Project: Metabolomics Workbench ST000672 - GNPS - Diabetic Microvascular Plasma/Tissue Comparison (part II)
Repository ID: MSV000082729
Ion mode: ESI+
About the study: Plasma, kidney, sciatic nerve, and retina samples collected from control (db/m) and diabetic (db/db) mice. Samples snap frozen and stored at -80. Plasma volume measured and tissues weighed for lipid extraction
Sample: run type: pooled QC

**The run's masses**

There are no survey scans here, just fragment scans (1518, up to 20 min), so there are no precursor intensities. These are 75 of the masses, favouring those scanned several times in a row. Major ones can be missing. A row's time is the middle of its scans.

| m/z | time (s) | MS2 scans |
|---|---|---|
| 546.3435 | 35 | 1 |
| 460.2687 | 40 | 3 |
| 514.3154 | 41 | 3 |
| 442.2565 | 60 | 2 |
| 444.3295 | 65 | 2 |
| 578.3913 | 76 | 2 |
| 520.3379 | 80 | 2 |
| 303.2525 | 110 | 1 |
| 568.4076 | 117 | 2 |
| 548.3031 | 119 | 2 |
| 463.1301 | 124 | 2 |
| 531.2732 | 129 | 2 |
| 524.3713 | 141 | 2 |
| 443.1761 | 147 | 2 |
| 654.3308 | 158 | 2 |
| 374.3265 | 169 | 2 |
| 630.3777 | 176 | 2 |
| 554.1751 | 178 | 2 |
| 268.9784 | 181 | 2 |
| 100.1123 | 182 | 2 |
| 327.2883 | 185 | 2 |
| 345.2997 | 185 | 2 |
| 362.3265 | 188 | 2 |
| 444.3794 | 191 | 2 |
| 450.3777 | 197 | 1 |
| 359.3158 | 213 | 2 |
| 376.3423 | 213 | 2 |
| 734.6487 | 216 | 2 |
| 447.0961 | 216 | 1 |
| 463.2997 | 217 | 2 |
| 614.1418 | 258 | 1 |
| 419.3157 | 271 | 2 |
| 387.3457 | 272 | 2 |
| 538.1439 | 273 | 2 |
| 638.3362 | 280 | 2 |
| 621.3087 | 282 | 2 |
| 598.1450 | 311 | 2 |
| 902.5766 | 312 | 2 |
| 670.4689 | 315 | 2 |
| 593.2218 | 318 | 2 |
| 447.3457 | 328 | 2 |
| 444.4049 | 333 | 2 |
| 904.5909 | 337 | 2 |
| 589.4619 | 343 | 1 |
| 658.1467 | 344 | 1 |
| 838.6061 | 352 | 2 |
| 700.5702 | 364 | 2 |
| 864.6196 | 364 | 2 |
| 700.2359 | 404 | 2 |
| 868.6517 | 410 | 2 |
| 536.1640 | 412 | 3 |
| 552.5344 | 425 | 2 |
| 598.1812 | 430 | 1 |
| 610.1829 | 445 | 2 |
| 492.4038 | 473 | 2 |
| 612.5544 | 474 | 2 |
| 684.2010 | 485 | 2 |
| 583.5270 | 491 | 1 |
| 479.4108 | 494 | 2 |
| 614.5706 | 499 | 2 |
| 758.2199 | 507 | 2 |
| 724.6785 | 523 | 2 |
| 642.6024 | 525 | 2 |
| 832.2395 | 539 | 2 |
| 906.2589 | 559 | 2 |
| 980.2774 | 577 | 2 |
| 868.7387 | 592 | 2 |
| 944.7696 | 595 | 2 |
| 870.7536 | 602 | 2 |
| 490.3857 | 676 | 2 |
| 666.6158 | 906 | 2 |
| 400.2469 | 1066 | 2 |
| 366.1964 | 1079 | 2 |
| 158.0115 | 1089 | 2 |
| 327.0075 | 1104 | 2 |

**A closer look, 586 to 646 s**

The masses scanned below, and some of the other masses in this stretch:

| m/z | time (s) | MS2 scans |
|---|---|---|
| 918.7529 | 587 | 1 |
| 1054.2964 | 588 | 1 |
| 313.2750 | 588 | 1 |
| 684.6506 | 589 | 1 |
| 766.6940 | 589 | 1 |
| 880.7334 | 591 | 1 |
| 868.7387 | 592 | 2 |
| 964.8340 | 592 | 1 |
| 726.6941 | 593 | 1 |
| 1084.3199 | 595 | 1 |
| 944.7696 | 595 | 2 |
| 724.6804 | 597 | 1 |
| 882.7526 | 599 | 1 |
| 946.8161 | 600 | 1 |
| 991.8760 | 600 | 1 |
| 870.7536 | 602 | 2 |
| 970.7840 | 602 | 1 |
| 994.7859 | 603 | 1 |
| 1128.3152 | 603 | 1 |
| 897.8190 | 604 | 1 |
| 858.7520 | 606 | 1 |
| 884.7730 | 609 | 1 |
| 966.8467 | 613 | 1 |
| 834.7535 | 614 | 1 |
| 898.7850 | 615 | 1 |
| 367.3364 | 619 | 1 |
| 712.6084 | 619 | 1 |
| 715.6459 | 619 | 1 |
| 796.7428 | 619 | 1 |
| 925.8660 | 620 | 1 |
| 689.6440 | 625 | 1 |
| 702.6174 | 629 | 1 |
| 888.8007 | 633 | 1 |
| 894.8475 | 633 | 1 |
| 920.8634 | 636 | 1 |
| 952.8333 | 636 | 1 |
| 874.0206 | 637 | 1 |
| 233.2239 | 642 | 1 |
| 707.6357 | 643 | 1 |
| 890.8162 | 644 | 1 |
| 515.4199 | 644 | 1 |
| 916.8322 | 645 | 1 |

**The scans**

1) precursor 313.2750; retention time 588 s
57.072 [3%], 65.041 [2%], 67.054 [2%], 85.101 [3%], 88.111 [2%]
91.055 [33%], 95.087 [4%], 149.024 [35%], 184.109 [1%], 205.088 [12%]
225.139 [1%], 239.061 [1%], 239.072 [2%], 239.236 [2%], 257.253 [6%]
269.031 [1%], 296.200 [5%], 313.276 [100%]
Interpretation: Ion formula C19H37O3+; adduct and structure open.

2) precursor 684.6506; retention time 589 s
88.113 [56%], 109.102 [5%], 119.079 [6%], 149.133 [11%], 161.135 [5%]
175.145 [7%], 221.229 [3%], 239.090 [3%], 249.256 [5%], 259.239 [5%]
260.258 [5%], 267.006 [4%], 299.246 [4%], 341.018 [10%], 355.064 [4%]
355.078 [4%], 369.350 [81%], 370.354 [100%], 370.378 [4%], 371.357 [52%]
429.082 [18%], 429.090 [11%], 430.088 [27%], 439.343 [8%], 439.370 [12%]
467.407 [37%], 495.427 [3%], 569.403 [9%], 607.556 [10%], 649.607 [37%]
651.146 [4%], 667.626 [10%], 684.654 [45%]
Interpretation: Ion formula probably C42H86NO5+.

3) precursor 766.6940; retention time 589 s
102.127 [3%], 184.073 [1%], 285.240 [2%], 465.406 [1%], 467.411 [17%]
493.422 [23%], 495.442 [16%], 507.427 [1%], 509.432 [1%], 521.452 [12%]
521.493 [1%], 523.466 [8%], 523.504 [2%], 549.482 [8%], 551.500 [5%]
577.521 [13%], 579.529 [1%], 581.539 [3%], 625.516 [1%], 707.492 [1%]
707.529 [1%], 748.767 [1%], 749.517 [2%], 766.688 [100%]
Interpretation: Ion formula C47H92NO6+; adduct and structure open. This scan alone may not settle the call.

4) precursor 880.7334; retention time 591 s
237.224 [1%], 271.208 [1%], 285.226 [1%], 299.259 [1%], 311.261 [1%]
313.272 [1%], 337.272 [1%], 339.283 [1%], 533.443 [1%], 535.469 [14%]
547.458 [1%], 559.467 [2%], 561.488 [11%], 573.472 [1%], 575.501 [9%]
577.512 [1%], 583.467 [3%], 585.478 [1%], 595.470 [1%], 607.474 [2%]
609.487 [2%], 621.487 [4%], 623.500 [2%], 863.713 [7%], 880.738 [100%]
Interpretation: Lipid: TG 53:7 (C56H94O6, [M+NH4]+). Only the total of carbons and double bonds is known.
Peak assignments:
- 880.738 precursor
- 863.713 C56H95O6+ (loss of NH3)
- 623.500 C41H67O4+
- 621.487 C41H65O4+
- 609.487 C40H65O4+
- 607.474 C40H63O4+
- 595.470 C39H63O4+
- 575.501 C37H67O4+
- 561.488 C36H65O4+
- 535.469 C34H63O4+
- 337.272 C21H37O3+
- 271.208 C19H27O+

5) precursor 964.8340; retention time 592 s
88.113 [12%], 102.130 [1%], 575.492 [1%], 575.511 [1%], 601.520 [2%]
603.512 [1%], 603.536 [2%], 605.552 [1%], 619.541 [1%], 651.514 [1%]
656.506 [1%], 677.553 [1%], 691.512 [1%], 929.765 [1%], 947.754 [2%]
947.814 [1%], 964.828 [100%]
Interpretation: Ion formula probably C62H110NO6+.
Peak assignments:
- 964.828 precursor
- 947.814 C62H107O6+ (loss of NH3)
- 677.553 C45H73O4+
- 656.506 C41H68O6+•
- 605.552 C39H73O4+
- 603.536 C39H71O4+
- 603.512 C42H67O2+
- 601.520 C39H69O4+

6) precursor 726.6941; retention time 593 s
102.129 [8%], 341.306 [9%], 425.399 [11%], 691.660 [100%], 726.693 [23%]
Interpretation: Ion formula C45H92NO5+; adduct and structure open. Likely class: Glycerolipids.
Peak assignments:
- 726.693 precursor
- 691.660 C45H87O4+ (loss of H2O + NH3)
- 425.399 C27H53O3+
- 341.306 C21H41O3+

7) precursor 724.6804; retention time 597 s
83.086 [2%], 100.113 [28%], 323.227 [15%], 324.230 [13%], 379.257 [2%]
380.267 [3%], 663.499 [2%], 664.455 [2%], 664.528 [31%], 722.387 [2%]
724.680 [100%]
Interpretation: Fragments with one fitting formula: 100.113 C6H14N+, 83.086 C6H11+.

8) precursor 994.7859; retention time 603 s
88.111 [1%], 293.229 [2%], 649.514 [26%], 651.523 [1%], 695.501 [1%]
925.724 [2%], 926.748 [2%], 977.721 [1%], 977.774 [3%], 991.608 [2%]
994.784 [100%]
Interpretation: [M+NH4]+ of TG 62:13, C65H100O6 (rule-based lipid annotation).
Peak assignments:
- 994.784 precursor
- 925.724 C61H97O6+ (loss of C4H7N)
- 695.501 C47H67O4+
- 293.229 C22H29+
- 88.111 C5H14N+

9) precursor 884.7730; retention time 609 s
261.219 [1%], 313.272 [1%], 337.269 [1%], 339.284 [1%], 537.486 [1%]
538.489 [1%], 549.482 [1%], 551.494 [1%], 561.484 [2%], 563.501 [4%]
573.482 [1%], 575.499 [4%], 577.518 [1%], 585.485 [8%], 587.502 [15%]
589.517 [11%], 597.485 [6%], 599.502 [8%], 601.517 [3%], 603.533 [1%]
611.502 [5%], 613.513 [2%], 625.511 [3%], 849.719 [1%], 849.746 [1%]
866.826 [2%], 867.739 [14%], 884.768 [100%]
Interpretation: Ion formula C56H102NO6+; adduct and structure open. Likely class: Glycerolipids.
Peak assignments:
- 884.768 precursor
- 625.511 C40H67NO4+•
- 611.502 C40H67O4+
- 603.533 C39H71O4+
- 601.517 C39H69O4+
- 599.502 C39H67O4+
- 597.485 C39H65O4+
- 589.517 C38H69O4+
- 587.502 C38H67O4+
- 585.485 C38H65O4+
- 577.518 C37H69O4+
- 563.501 C36H67O4+
- 537.486 C34H65O4+

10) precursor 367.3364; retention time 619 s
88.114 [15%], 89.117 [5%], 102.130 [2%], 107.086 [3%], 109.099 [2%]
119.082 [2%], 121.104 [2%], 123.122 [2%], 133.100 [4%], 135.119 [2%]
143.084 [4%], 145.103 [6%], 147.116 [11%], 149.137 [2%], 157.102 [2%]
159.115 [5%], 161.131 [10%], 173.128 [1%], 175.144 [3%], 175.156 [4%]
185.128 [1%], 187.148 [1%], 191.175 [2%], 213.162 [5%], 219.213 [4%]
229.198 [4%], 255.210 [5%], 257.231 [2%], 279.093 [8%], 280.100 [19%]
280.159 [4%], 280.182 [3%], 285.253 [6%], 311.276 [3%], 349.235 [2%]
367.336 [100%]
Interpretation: Precursor loses C4H8 to 311.276. Fragments with one fitting formula: 157.102 C12H13+, 145.103 C11H13+, 107.086 C8H11+.

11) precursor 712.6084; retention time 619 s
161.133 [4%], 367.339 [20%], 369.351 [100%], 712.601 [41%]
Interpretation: A weak lead: CE 22:7, C49H74O2, [M+NH4]+.
Peak assignments:
- 712.601 precursor
- 369.351 C27H45+
- 367.339 C27H43+

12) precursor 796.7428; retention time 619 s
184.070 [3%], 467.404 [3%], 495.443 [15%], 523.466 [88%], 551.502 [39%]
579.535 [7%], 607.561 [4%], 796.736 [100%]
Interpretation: Ion formula probably C49H98NO6+. This scan alone may not settle the call.

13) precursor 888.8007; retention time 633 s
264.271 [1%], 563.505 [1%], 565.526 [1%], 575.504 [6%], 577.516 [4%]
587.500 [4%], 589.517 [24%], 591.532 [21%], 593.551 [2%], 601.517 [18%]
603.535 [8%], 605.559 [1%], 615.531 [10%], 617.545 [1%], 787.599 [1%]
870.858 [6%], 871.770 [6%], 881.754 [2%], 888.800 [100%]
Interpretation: Ion formula C56H106NO6+; adduct and structure open. Likely class: Glycerolipids.
Peak assignments:
- 888.800 precursor
- 603.535 C39H71O4+
- 601.517 C39H69O4+
- 593.551 C38H73O4+
- 591.532 C38H71O4+
- 589.517 C38H69O4+
- 575.504 C37H67O4+

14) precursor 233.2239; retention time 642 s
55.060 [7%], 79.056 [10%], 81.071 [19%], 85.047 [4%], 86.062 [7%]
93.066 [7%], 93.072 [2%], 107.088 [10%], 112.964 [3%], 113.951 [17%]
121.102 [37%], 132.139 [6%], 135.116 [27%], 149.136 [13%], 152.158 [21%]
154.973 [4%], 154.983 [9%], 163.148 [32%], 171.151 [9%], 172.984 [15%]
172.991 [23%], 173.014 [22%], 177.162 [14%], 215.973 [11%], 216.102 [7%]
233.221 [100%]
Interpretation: Precursor loses C4H8 to 177.162. Fragments with one fitting formula: 132.139 C7H18NO+.

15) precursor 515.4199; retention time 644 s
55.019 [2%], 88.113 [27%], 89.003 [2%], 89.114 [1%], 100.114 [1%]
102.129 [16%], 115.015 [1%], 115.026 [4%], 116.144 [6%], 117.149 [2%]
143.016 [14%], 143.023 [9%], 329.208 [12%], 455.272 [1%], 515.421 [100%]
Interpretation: Fragments with one fitting formula: 116.144 C7H18N+, 102.129 C6H16N+, 88.113 C5H14N+.

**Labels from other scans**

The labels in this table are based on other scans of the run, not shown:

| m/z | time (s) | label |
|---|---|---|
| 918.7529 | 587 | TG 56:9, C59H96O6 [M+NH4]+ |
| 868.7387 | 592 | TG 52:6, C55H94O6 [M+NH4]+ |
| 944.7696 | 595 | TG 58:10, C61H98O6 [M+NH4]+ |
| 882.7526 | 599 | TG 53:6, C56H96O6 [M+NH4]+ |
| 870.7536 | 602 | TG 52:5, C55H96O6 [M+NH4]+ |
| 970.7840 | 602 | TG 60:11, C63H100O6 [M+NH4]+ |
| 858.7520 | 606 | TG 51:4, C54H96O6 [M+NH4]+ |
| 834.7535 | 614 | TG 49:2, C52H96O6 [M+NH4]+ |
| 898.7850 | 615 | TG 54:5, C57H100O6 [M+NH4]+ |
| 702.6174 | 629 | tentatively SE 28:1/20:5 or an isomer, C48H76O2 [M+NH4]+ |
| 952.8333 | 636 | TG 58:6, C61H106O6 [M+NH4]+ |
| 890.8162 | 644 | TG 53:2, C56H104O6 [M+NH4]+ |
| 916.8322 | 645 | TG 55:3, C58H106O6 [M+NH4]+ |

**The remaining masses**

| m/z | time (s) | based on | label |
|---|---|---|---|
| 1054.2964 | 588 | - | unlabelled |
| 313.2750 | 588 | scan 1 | probably C19H37O3+ |
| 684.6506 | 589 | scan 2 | tentatively C42H86NO5+ |
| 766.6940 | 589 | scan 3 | probably C47H92NO6+ |
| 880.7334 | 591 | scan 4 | TG 53:7, C56H94O6 [M+NH4]+ |
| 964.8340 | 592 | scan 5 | tentatively C62H110NO6+ |
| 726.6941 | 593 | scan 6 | C45H92NO5+ |
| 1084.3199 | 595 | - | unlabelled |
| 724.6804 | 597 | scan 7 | unlabelled |
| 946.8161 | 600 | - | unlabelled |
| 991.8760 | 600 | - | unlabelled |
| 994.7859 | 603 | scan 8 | TG 62:13, C65H100O6 [M+NH4]+ |
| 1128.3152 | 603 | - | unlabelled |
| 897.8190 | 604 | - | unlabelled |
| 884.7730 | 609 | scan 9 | C56H102NO6+ |
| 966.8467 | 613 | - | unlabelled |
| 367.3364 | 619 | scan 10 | unlabelled |
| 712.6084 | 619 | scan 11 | tentatively CE 22:7, C49H74O2 [M+NH4]+ |
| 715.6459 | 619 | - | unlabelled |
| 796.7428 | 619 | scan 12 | tentatively C49H98NO6+ |
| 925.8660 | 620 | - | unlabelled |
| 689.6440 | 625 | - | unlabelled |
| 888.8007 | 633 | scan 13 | C56H106NO6+ |
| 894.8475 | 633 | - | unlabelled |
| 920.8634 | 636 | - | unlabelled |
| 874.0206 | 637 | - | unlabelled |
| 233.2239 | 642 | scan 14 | unlabelled |
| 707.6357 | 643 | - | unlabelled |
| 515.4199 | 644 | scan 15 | unlabelled |